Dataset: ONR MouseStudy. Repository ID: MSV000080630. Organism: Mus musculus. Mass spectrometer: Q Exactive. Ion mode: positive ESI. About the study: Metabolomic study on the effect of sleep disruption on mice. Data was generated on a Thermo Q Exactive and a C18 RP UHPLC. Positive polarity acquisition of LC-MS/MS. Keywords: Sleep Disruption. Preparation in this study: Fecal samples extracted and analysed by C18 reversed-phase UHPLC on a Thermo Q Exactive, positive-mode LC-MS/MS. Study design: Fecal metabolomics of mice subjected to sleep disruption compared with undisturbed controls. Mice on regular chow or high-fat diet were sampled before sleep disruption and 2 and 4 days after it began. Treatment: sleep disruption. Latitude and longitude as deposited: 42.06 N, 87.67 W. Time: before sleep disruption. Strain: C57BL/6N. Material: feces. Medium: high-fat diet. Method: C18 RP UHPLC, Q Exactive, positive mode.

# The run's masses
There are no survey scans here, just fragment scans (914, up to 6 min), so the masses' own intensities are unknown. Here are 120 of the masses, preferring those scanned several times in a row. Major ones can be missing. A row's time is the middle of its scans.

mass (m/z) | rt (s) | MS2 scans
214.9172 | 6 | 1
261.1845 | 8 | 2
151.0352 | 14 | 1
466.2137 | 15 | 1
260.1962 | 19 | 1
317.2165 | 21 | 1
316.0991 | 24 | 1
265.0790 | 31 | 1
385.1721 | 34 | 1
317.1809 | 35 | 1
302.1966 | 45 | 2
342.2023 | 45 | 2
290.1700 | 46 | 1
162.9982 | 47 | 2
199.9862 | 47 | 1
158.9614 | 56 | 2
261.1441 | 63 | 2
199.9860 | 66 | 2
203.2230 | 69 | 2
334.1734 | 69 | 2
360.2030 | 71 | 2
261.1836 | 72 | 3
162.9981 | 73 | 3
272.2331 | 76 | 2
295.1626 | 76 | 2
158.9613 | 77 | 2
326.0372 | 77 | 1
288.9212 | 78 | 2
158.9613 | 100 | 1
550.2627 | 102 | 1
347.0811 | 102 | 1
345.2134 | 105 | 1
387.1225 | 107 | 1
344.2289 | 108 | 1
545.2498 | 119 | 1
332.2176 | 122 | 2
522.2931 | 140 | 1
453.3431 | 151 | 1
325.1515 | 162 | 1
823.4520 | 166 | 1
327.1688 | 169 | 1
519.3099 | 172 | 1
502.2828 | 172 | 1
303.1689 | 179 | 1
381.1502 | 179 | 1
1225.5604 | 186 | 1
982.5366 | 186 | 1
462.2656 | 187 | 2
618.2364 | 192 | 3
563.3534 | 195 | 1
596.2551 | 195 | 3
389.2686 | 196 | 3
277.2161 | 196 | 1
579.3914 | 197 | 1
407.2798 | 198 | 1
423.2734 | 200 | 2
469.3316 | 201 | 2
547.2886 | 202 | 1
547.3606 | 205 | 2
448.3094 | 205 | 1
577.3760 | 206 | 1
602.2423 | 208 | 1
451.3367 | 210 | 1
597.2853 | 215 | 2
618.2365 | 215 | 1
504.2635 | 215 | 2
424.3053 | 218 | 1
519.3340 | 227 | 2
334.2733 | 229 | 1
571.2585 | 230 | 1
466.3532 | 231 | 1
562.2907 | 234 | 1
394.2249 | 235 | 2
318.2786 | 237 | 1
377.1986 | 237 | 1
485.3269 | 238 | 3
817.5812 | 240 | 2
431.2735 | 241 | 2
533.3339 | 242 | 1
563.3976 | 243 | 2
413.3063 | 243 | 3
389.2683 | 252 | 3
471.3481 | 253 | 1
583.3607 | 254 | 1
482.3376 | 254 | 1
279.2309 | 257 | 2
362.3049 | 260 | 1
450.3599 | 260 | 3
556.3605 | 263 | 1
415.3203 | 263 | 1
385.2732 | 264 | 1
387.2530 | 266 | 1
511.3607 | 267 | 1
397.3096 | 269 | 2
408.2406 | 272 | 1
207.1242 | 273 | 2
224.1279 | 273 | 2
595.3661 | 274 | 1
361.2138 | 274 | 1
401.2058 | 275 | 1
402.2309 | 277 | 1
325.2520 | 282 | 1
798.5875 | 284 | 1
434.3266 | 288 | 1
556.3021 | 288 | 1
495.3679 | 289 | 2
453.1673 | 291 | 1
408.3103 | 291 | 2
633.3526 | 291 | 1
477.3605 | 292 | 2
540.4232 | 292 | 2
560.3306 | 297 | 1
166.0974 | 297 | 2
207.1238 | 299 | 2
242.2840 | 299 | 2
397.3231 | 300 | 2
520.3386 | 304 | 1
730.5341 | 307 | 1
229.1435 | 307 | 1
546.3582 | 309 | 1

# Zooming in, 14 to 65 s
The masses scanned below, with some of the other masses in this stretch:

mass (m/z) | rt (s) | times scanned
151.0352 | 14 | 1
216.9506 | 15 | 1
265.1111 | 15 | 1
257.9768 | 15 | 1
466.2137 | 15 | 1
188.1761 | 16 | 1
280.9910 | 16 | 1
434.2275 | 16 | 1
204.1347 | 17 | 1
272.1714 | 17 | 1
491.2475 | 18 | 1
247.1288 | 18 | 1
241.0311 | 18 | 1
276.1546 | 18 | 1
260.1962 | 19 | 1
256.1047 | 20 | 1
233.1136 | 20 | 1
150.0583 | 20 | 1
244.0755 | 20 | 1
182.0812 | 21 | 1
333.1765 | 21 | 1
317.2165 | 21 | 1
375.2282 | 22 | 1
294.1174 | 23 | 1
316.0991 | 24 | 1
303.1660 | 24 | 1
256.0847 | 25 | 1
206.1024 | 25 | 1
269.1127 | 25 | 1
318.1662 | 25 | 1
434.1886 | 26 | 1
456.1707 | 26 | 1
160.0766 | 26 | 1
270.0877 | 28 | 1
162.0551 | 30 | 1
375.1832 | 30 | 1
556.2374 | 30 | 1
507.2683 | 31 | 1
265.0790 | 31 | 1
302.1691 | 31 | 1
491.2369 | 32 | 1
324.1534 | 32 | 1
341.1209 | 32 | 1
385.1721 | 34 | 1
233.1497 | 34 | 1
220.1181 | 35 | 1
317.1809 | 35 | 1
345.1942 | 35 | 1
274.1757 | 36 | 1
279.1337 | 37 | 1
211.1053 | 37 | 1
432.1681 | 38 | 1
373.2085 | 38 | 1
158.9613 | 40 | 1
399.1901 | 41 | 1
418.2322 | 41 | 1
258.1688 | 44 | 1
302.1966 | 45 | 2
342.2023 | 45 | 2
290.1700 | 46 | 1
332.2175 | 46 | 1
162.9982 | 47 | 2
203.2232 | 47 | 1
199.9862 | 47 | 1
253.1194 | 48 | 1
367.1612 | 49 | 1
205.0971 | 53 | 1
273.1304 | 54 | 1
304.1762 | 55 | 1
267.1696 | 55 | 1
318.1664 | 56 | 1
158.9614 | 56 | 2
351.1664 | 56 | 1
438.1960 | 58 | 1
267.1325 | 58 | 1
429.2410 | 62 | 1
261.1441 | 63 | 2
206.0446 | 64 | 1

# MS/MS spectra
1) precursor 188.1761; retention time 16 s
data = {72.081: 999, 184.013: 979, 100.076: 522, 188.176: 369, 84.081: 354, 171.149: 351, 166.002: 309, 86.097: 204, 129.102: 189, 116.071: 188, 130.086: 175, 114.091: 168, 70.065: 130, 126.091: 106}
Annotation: [M+H]+ of C9H21N3O; best candidate, uncertain: N1-Acetylspermidine, CC(=O)NCCCNCCCCN. Class: Carboximidic acids and derivatives.
Fragment ions: 70.065 C4H8N+; 72.081 C4H10N+; 84.081 C5H10N+; 86.097 C5H12N+; 100.076 C5H10NO+; 114.091 C6H12NO+; 129.102 C6H13N2O+; 171.149 C9H19N2O+; 188.176 C9H22N3O+ precursor
Candidates for C9H21N3O [M+H]+, with the chance of each: N1-Acetylspermidine, CC(=O)NCCCNCCCCN (64%); N8-Acetylspermidine, CC(=O)NCCCCNCCCN (5%); not listed (31%)

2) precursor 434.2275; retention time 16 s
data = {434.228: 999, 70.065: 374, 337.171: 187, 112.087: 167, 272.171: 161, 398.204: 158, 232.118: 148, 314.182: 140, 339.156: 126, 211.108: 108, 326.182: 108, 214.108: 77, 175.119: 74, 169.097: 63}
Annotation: Likely formula C17H31N5O8 ([M+H]+, ion C17H32N5O8+).
Fragment ions: 70.065 C4H8N+; 112.087 C5H10N3+; 169.097 C8H13N2O2+; 175.119 C6H15N4O2+; 211.108 C10H15N2O3+; 272.171 C11H22N5O3+; 337.171 C12H25N4O7+; 339.156 C16H23N2O6+; 398.204 C17H28N5O6+; 434.228 C17H32N5O8+ precursor

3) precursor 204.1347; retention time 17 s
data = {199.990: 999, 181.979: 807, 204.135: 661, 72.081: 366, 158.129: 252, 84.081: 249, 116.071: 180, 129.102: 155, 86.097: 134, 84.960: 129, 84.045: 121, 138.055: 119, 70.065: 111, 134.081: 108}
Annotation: Mass differences fit CH2O2 to 158.129, C2H5NO2 to 129.102. Fragments with one fitting formula: 134.081 C5H12NO3+, 116.071 C5H10NO2+, 86.097 C5H12N+, 84.081 C5H10N+, 84.045 C4H6NO+, 72.081 C4H10N+, 70.065 C4H8N+.

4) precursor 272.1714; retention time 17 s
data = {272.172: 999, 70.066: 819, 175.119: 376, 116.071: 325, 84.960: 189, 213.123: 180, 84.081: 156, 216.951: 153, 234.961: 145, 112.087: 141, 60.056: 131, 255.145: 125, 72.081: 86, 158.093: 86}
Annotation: [M+H]+ of C11H21N5O3. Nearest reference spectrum Prolylarginine, N=C(N)NCCCC(NC(=O)C1CCCN1)C(=O)O; the fit is partial, so an isomer is as likely.
Fragment ions: 70.066 C4H8N+; 72.081 C4H10N+; 84.081 C5H10N+; 112.087 C5H10N3+; 116.071 C5H10NO2+; 158.093 C6H12N3O2+; 175.119 C6H15N4O2+; 213.123 C10H17N2O3+; 255.145 C11H19N4O3+; 272.172 C11H22N5O3+ precursor

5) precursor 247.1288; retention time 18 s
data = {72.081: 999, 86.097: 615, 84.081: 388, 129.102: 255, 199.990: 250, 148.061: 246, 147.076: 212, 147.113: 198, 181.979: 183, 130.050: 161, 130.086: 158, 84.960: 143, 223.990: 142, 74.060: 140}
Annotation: Likely formula C10H18N2O5 ([M+H]+, ion C10H19N2O5+). Class: Carboxylic acids and derivatives.
Fragment ions: 72.081 C4H10N+; 74.060 C3H8NO+; 84.081 C5H10N+; 86.097 C5H12N+; 129.102 C6H13N2O+; 130.050 C5H8NO3+; 130.086 C6H12NO2+; 147.076 C5H11N2O3+; 147.113 C6H15N2O2+; 148.061 C5H10NO4+

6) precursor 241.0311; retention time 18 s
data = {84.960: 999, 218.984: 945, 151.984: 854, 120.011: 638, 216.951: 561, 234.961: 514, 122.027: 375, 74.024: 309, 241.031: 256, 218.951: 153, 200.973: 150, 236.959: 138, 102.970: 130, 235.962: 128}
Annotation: Ion formula C6H13N2O4S2+; adduct and structure open. Some main peaks are unassigned, so the spectrum may be mixed.

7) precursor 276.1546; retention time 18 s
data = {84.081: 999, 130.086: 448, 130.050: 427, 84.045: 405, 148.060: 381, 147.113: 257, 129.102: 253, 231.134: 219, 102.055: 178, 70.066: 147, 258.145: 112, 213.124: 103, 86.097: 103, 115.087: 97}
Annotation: Mass differences fit H2O to 258.145, CH3NO to 231.134, C5H7NO3 to 147.113. Fragments with one fitting formula: 130.050 C5H8NO3+, 115.087 C5H11N2O+, 102.055 C4H8NO2+, 86.097 C5H12N+, 84.081 C5H10N+, 84.045 C4H6NO+, 70.066 C4H8N+.

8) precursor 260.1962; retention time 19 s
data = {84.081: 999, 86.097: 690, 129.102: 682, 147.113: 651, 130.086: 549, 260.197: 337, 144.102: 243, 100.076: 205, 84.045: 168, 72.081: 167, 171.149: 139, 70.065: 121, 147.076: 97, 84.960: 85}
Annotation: Ion formula C12H26N3O3+; adduct and structure open. Class: Carboxylic acids and derivatives.
Fragment ions: 70.065 C4H8N+; 72.081 C4H10N+; 84.045 C4H6NO+; 84.081 C5H10N+; 86.097 C5H12N+; 100.076 C5H10NO+; 129.102 C6H13N2O+; 130.086 C6H12NO2+; 144.102 C7H14NO2+; 147.076 C5H11N2O3+; 147.113 C6H15N2O2+; 171.149 C9H19N2O+; 260.197 C12H26N3O3+ precursor

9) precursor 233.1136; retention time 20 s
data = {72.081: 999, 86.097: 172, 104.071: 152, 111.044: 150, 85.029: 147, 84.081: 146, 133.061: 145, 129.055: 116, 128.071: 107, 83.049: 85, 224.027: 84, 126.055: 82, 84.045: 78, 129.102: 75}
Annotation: Likely formula C9H16N2O5 ([M+H]+, ion C9H17N2O5+).
Fragment ions: 72.081 C4H10N+; 83.049 C5H7O+; 84.045 C4H6NO+; 84.081 C5H10N+; 85.029 C4H5O2+; 86.097 C5H12N+; 104.071 C4H10NO2+; 111.044 C6H7O2+; 126.055 C6H8NO2+; 128.071 C6H10NO2+; 129.055 C6H9O3+; 129.102 C6H13N2O+; 133.061 C4H9N2O3+
Candidates for C9H16N2O5 [M+H]+, with the chance of each: H-val-asp-oh, CC(C)C(N)C(=O)NC(CC(=O)O)C(=O)O (6%); Aspartyl-Valine, CC(C)C(NC(=O)C(N)CC(=O)O)C(=O)O (4%); not listed (90%)

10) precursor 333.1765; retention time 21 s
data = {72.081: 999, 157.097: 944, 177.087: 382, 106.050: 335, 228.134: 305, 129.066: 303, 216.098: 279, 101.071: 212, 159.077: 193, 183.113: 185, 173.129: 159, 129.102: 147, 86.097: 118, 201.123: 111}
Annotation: Likely formula C13H24N4O6 ([M+H]+, ion C13H25N4O6+). Class: Polypeptides.
Fragment ions: 72.081 C4H10N+; 86.097 C5H12N+; 101.071 C4H9N2O+; 106.050 C3H8NO3+; 129.066 C5H9N2O2+; 129.102 C6H13N2O+; 157.097 C7H13N2O2+; 159.077 C6H11N2O3+; 173.129 C8H17N2O2+; 177.087 C6H13N2O4+; 183.113 C9H15N2O2+; 201.123 C9H17N2O3+; 216.098 C8H14N3O4+; 228.134 C10H18N3O3+
Candidates for C13H24N4O6 [M+H]+, with the chance of each: CC(NC(=O)CNC(=O)C(N)C(C)C)C(=O)NC(CO)C(=O)O (in silico) (22%); not listed (78%)

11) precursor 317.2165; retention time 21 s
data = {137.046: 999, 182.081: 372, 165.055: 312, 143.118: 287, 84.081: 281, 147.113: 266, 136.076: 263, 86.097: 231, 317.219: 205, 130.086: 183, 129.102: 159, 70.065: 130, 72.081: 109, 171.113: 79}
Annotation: Likely formula C14H28N4O4 ([M+H]+, ion C14H29N4O4+). Class: Polypeptides.
Fragment ions: 70.065 C4H8N+; 72.081 C4H10N+; 84.081 C5H10N+; 86.097 C5H12N+; 129.102 C6H13N2O+; 130.086 C6H12NO2+; 136.076 C8H10NO+; 137.046 C5H5N4O+; 143.118 C7H15N2O+; 147.113 C6H15N2O2+; 165.055 C9H9O3+; 171.113 C8H15N2O2+; 317.219 C14H29N4O4+ precursor
Candidates for C14H28N4O4 [M+H]+, with the chance of each: glycylisoleucyllysine, CCC(C)C(NC(=O)CN)C(=O)NC(CCCCN)C(=O)O (6%); leucylglycyllysine, CC(C)CC(N)C(=O)NCC(=O)NC(CCCCN)C(=O)O (3%); isoleucylglycyllysine, CCC(C)C(N)C(=O)NCC(=O)NC(CCCCN)C(=O)O (3%); not listed (88%)

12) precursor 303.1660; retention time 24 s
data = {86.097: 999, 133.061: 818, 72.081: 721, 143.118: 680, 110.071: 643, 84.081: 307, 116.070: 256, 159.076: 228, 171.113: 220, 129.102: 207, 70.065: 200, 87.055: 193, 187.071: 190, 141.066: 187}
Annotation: Likely formula C12H22N4O5 ([M+H]+, ion C12H23N4O5+). Class: Polypeptides.
Fragment ions: 70.065 C4H8N+; 72.081 C4H10N+; 84.081 C5H10N+; 86.097 C5H12N+; 87.055 C3H7N2O+; 110.071 C5H8N3+; 116.070 C5H10NO2+; 129.102 C6H13N2O+; 133.061 C4H9N2O3+; 141.066 C6H9N2O2+; 143.118 C7H15N2O+; 159.076 C6H11N2O3+; 171.113 C8H15N2O2+; 187.071 C7H11N2O4+

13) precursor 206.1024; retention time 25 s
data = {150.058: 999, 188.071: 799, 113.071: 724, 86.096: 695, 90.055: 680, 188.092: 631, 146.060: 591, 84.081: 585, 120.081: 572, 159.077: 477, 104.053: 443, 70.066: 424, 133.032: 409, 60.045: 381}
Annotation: Ion formula probably C8H16NO5+. This spectrum alone may not be enough to confirm it.

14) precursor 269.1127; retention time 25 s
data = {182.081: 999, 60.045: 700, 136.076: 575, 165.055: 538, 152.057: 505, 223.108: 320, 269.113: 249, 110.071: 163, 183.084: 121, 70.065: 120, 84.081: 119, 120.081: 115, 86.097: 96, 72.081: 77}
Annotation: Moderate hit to Ser-Tyr, NC(CO)C(=O)NC(Cc1ccc(O)cc1)C(=O)O; C12H16N2O5 as [M+H]+. The formula is firmer than the structure. Belongs to Carboxylic acids and derivatives.
Fragment ions: 60.045 C2H6NO+; 136.076 C8H10NO+; 165.055 C9H9O3+; 182.081 C9H12NO3+; 223.108 C11H15N2O3+; 269.113 C12H17N2O5+ precursor

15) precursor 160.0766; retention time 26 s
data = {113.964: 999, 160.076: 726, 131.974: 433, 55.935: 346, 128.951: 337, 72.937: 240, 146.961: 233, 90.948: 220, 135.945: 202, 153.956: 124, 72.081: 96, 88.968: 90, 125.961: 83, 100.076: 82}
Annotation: Ion formula probably C10H10NO+. May be an in-source fragment. Some main peaks are unassigned, so the spectrum may be mixed.

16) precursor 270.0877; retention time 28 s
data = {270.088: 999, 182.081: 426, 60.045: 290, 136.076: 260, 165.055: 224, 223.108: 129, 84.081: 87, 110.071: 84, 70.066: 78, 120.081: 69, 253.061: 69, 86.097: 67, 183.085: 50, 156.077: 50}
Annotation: Ion C14H12N3O3+; neutral C14H11N3O3, RDBE 11; structure open.
Fragment ions: 60.045 C2H6NO+; 165.055 C9H9O3+; 253.061 C14H9N2O3+; 270.088 C14H12N3O3+ precursor

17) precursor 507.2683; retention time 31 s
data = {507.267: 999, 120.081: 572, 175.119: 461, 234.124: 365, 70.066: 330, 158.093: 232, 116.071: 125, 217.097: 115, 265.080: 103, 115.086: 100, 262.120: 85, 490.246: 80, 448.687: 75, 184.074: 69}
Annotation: Fragments with one fitting formula: 120.081 C8H10N+, 116.071 C5H10NO2+, 115.086 C5H11N2O+, 70.066 C4H8N+.

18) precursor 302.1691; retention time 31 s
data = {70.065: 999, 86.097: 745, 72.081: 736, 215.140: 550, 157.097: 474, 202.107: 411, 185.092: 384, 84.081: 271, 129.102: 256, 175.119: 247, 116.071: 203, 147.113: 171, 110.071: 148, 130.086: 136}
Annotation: Likely formula C13H23N3O5 ([M+H]+, ion C13H24N3O5+). Class: Carboxylic acids and derivatives.
Fragment ions: 70.065 C4H8N+; 72.081 C4H10N+; 84.081 C5H10N+; 86.097 C5H12N+; 110.071 C5H8N3+; 116.071 C5H10NO2+; 129.102 C6H13N2O+; 130.086 C6H12NO2+; 147.113 C6H15N2O2+; 157.097 C7H13N2O2+; 185.092 C8H13N2O3+; 202.107 C9H16NO4+; 215.140 C10H19N2O3+

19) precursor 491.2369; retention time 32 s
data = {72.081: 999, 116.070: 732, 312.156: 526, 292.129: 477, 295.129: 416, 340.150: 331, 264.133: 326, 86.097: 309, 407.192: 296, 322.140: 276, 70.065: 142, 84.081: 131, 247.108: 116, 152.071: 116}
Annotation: Fragments with one fitting formula: 116.070 C5H10NO2+, 86.097 C5H12N+, 84.081 C5H10N+, 72.081 C4H10N+, 70.065 C4H8N+.

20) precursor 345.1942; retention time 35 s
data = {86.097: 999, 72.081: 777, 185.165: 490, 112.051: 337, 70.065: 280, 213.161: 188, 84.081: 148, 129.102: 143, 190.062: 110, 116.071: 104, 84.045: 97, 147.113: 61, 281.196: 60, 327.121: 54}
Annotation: Fragments with one fitting formula: 116.071 C5H10NO2+, 86.097 C5H12N+, 84.081 C5H10N+, 84.045 C4H6NO+, 72.081 C4H10N+, 70.065 C4H8N+.

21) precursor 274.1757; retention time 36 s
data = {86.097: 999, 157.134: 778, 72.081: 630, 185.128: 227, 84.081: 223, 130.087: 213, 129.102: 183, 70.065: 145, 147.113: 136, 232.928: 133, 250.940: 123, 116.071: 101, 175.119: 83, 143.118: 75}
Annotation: Likely formula C12H23N3O4 ([M+H]+, ion C12H24N3O4+). Class: Polypeptides.
Fragment ions: 70.065 C4H8N+; 72.081 C4H10N+; 84.081 C5H10N+; 86.097 C5H12N+; 116.071 C5H10NO2+; 129.102 C6H13N2O+; 130.087 C6H12NO2+; 143.118 C7H15N2O+; 147.113 C6H15N2O2+; 157.134 C8H17N2O+; 185.128 C9H17N2O2+
Candidates for C12H23N3O4 [M+H]+, with the chance of each: Ile-Ala-Ala, CCC(C)C(N)C(=O)NC(C)C(=O)NC(C)C(=O)O (15%); Leu-Ala-Ala, CC(C)CC(N)C(=O)NC(C)C(=O)NC(C)C(=O)O (11%); not listed (74%)

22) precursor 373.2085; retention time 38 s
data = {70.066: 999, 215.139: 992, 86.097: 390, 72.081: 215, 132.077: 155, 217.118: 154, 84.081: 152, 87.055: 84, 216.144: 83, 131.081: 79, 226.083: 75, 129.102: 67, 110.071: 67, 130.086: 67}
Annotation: Likely formula C16H28N4O6 ([M+H]+, ion C16H29N4O6+). Class: Polypeptides.
Fragment ions: 70.066 C4H8N+; 72.081 C4H10N+; 84.081 C5H10N+; 86.097 C5H12N+; 87.055 C3H7N2O+; 110.071 C5H8N3+; 129.102 C6H13N2O+; 130.086 C6H12NO2+; 131.081 C5H11N2O2+; 132.077 C4H10N3O2+; 215.139 C10H19N2O3+; 217.118 C9H17N2O4+; 226.083 C9H12N3O4+
Candidates for C16H28N4O6 [M+H]+, with the chance of each: CC(NC(=O)C(N)CO)C(=O)N1CCCC1C(=O)NC(C(=O)O)C(C)C (in silico) (6%); CC(N)C(=O)NC(CO)C(=O)N1CCCC1C(=O)NC(C(=O)O)C(C)C (in silico) (6%); not listed (88%)

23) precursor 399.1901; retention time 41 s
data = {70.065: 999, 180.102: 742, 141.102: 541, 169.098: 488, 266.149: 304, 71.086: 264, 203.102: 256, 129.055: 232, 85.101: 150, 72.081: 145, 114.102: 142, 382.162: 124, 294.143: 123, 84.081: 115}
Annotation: Ion formula probably C22H27N2O5+.
Fragment ions: 70.065 C4H8N+; 71.086 C5H11+; 72.081 C4H10N+; 84.081 C5H10N+; 85.101 C6H13+; 129.055 C6H9O3+; 141.102 C7H13N2O+; 169.098 C8H13N2O2+; 180.102 C10H14NO2+; 203.102 C8H15N2O4+

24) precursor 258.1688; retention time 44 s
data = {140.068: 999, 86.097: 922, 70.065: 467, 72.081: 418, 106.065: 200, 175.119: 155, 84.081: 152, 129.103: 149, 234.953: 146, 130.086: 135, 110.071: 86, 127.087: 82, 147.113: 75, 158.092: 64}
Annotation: Ion formula probably C13H24NO4+. This spectrum alone may not be enough to confirm it.
Fragment ions: 70.065 C4H8N+; 72.081 C4H10N+; 84.081 C5H10N+; 86.097 C5H12N+; 106.065 C7H8N+; 130.086 C6H12NO2+
Candidates for C13H23NO4 [M+H]+, with the chance of each: 4-oxo-4-(2,2,6,6-tetramethylpiperidin-4-yl)oxybutanoic acid, CC1(C)CC(OC(=O)CCC(=O)O)CC(C)(C)N1 (26%); not listed (74%)

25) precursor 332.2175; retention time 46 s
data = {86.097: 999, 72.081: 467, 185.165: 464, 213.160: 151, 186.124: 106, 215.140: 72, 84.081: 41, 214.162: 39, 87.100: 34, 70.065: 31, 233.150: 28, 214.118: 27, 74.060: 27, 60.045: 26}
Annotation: Likely formula C15H29N3O5 ([M+H]+, ion C15H30N3O5+).
Fragment ions: 72.081 C4H10N+; 84.081 C5H10N+; 86.097 C5H12N+; 185.165 C10H21N2O+; 186.124 C8H16N3O2+; 213.160 C11H21N2O2+; 215.140 C10H19N2O3+
Candidates for C15H29N3O5 [M+H]+, with the chance of each: Leu-Val-Thr, CC(C)CC(N)C(=O)NC(C(=O)NC(C(=O)O)C(C)O)C(C)C (9%); Ile-Val-Thr, CCC(C)C(N)C(=O)NC(C(=O)NC(C(=O)O)C(C)O)C(C)C (3%); not listed (88%)

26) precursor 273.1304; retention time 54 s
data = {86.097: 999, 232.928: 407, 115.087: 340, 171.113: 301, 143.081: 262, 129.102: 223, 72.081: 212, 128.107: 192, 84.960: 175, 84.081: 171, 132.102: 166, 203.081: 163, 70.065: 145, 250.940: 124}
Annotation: Fragments with one fitting formula: 115.087 C5H11N2O+, 86.097 C5H12N+, 84.081 C5H10N+, 72.081 C4H10N+, 70.065 C4H8N+.

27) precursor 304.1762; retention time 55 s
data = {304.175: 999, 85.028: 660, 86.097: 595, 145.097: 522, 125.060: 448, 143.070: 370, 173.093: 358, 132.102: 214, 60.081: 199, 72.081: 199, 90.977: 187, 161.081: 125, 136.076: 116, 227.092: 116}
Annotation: CAR 7:1;O2, C14H25NO6, [M+H]+; acylcarnitine by its class-specific fragments. The places of the oxygens and of any double bond are not determined.
Fragment ions: 60.081 C3H10N+; 72.081 C4H10N+; 85.028 C4H5O2+; 86.097 C5H12N+; 125.060 C7H9O2+; 132.102 C6H14NO2+; 136.076 C8H10NO+; 143.070 C7H11O3+; 161.081 C7H13O4+; 227.092 C11H15O5+; 304.175 C14H26NO6+ precursor

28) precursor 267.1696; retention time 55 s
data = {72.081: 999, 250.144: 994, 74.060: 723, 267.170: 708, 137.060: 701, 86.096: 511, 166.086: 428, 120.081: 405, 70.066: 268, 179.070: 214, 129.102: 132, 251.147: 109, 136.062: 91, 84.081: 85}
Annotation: Ion formula C14H23N2O3+; adduct and structure open. Class: Phenols.
Fragment ions: 70.066 C4H8N+; 72.081 C4H10N+; 74.060 C3H8NO+; 84.081 C5H10N+; 86.096 C5H12N+; 120.081 C8H10N+; 129.102 C6H13N2O+; 137.060 C8H9O2+; 166.086 C9H12NO2+; 179.070 C10H11O3+; 250.144 C14H20NO3+; 267.170 C14H23N2O3+ precursor

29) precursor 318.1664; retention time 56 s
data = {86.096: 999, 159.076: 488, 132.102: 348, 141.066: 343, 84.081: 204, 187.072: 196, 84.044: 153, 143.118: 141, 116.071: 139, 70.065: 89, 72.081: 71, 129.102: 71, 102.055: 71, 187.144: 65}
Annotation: Likely formula C13H23N3O6 ([M+H]+, ion C13H24N3O6+).
Fragment ions: 70.065 C4H8N+; 72.081 C4H10N+; 84.044 C4H6NO+; 84.081 C5H10N+; 86.096 C5H12N+; 102.055 C4H8NO2+; 116.071 C5H10NO2+; 129.102 C6H13N2O+; 132.102 C6H14NO2+; 141.066 C6H9N2O2+; 143.118 C7H15N2O+; 159.076 C6H11N2O3+; 187.072 C7H11N2O4+; 187.144 C9H19N2O2+

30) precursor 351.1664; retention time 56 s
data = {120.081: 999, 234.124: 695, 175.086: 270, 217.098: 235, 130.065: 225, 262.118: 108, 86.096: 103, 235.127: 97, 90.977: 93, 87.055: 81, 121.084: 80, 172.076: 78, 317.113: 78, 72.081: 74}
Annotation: Tentatively Asn-Phe-Ala, CC(NC(=O)C(Cc1ccccc1)NC(=O)C(N)CC(N)=O)C(=O)O or a related isomer (C16H22N4O5, [M+H]+).
Fragment ions: 72.081 C4H10N+; 86.096 C5H12N+; 87.055 C3H7N2O+; 120.081 C8H10N+; 130.065 C9H8N+; 172.076 C11H10NO+; 175.086 C10H11N2O+; 217.098 C12H13N2O2+; 234.124 C12H16N3O2+; 262.118 C13H16N3O3+
Candidates for C16H22N4O5 [M+H]+, with the chance of each: Asn-Phe-Ala, CC(NC(=O)C(Cc1ccccc1)NC(=O)C(N)CC(N)=O)C(=O)O (12%); not listed (88%)

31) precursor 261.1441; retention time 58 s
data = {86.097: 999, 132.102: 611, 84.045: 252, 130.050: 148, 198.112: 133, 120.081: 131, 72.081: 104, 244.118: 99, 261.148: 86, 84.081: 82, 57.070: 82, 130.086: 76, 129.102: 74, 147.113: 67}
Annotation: Level 3: C11H20N2O5 | [M+H]+ | gamma-Glutamylleucine or isomer | OC(=O)C(N)CCC(O)=NC(CC(C)C)C(=O)O. Class: Organic acids and derivatives / Carboxylic acids and derivatives.
Fragment ions: 84.045 C4H6NO+; 86.097 C5H12N+; 130.050 C5H8NO3+; 132.102 C6H14NO2+; 198.112 C10H16NO3+; 244.118 C11H18NO5+

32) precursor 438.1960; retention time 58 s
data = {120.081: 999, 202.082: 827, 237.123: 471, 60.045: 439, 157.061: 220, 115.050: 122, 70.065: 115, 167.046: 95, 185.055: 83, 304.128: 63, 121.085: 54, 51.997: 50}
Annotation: Fragments with one fitting formula: 120.081 C8H10N+, 70.065 C4H8N+, 60.045 C2H6NO+.

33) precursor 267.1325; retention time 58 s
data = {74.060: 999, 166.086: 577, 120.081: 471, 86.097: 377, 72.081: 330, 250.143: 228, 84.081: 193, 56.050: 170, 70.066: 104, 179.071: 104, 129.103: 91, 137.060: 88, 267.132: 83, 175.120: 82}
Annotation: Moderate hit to H-Thr-Phe-OH, C(N)(C(=O)NC(Cc1ccccc1)C(=O)O)C(C)O; C13H18N2O4 as [M+H]+. The formula is firmer than the structure.
Fragment ions: 56.050 C3H6N+; 70.066 C4H8N+; 72.081 C4H10N+; 74.060 C3H8NO+; 84.081 C5H10N+; 86.097 C5H12N+; 120.081 C8H10N+; 129.103 C6H13N2O+; 137.060 C8H9O2+; 166.086 C9H12NO2+; 179.071 C10H11O3+; 267.132 C13H19N2O4+ precursor

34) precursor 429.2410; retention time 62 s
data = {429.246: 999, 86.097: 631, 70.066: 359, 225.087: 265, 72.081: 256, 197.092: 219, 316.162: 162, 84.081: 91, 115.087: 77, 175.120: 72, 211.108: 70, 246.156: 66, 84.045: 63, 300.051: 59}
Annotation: Fragments with one fitting formula: 115.087 C5H11N2O+, 86.097 C5H12N+, 84.081 C5H10N+, 84.045 C4H6NO+, 72.081 C4H10N+, 70.066 C4H8N+. Ranked ion formulas (unconfirmed): C21H37N2O5S+, score 0.11.

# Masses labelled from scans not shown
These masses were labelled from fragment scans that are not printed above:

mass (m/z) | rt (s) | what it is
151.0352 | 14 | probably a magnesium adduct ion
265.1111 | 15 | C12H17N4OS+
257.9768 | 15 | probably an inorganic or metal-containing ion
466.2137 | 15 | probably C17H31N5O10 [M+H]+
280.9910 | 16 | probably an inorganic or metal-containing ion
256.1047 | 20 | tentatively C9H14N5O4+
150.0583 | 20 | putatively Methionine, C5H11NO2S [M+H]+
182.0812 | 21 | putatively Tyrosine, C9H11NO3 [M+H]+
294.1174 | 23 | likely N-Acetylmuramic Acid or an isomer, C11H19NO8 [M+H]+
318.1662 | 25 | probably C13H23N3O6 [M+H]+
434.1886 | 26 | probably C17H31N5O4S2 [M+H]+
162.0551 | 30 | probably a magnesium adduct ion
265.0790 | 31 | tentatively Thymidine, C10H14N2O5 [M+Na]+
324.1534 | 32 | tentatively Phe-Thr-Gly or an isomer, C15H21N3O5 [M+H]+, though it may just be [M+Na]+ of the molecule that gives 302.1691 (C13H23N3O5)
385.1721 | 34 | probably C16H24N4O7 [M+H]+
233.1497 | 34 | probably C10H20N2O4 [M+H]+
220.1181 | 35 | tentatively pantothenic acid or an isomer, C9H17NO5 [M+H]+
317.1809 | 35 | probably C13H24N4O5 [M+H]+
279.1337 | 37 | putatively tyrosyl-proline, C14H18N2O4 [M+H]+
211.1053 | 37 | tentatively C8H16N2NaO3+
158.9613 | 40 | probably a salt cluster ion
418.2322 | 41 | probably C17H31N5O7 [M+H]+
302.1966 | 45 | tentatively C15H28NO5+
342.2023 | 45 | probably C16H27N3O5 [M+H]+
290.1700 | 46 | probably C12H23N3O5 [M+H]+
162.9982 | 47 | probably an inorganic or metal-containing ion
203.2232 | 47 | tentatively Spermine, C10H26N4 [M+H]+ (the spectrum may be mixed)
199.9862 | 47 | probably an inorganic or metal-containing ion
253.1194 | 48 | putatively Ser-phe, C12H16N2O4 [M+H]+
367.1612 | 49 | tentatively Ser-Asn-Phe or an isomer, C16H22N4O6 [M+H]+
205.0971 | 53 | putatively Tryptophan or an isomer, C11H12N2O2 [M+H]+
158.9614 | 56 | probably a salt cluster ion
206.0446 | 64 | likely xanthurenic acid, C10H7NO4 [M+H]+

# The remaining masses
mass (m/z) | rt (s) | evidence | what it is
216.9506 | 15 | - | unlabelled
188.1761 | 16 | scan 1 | tentatively N1-Acetylspermidine, C9H21N3O [M+H]+
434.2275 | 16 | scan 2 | probably C17H31N5O8 [M+H]+
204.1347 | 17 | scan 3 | unlabelled
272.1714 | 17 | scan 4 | tentatively Prolylarginine or an isomer, C11H21N5O3 [M+H]+
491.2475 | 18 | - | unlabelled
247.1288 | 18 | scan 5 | probably C10H18N2O5 [M+H]+
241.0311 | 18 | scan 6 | probably C6H13N2O4S2+ (the spectrum may be mixed)
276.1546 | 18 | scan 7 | unlabelled
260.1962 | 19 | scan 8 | C12H26N3O3+
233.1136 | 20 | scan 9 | probably C9H16N2O5 [M+H]+
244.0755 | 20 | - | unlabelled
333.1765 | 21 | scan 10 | probably C13H24N4O6 [M+H]+
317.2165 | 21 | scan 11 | probably C14H28N4O4 [M+H]+
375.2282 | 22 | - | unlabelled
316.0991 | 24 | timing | probably [M+Na]+ of the molecule that gives 294.1174 (likely N-Acetylmuramic Acid or an isomer)
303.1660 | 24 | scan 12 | probably C12H22N4O5 [M+H]+
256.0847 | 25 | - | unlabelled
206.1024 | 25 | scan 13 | tentatively C8H16NO5+
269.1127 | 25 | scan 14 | tentatively Ser-Tyr or an isomer, C12H16N2O5 [M+H]+
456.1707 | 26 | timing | probably [M+Na]+ of the molecule that gives 434.1886 (C17H31N5O4S2)
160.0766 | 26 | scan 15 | tentatively C10H10NO+ (the spectrum may be mixed)
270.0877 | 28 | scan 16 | C14H12N3O3+
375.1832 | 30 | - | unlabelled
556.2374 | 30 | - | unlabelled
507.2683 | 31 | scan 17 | unlabelled
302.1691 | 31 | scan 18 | probably C13H23N3O5 [M+H]+
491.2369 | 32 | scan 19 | unlabelled
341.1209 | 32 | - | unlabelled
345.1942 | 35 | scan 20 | unlabelled
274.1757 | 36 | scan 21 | probably C12H23N3O4 [M+H]+
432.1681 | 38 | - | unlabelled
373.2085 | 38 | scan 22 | probably C16H28N4O6 [M+H]+
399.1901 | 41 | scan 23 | tentatively C22H27N2O5+
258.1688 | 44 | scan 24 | tentatively C13H24NO4+
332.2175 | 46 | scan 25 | probably C15H29N3O5 [M+H]+
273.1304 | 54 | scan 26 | unlabelled
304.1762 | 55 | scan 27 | CAR 7:1;O2, C14H25NO6 [M+H]+
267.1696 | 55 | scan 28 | C14H23N2O3+
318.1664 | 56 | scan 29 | probably C13H23N3O6 [M+H]+
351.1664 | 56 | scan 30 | tentatively Asn-Phe-Ala or an isomer, C16H22N4O5 [M+H]+
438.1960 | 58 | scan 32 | unlabelled
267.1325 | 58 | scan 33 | tentatively H-Thr-Phe-OH or an isomer, C13H18N2O4 [M+H]+
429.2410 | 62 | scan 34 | unlabelled
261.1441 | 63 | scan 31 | tentatively gamma-Glutamylleucine or an isomer, C11H20N2O5 [M+H]+

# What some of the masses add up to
- At 23 s, 2 masses probably come from one molecule, likely N-Acetylmuramic Acid or an isomer (C11H19NO8): 294.1174 [M+H]+ and 316.0991 [M+Na]+.
- At 26 s, 2 masses probably come from one molecule, C17H31N5O4S2: 434.1886 [M+H]+ and 456.1707 [M+Na]+.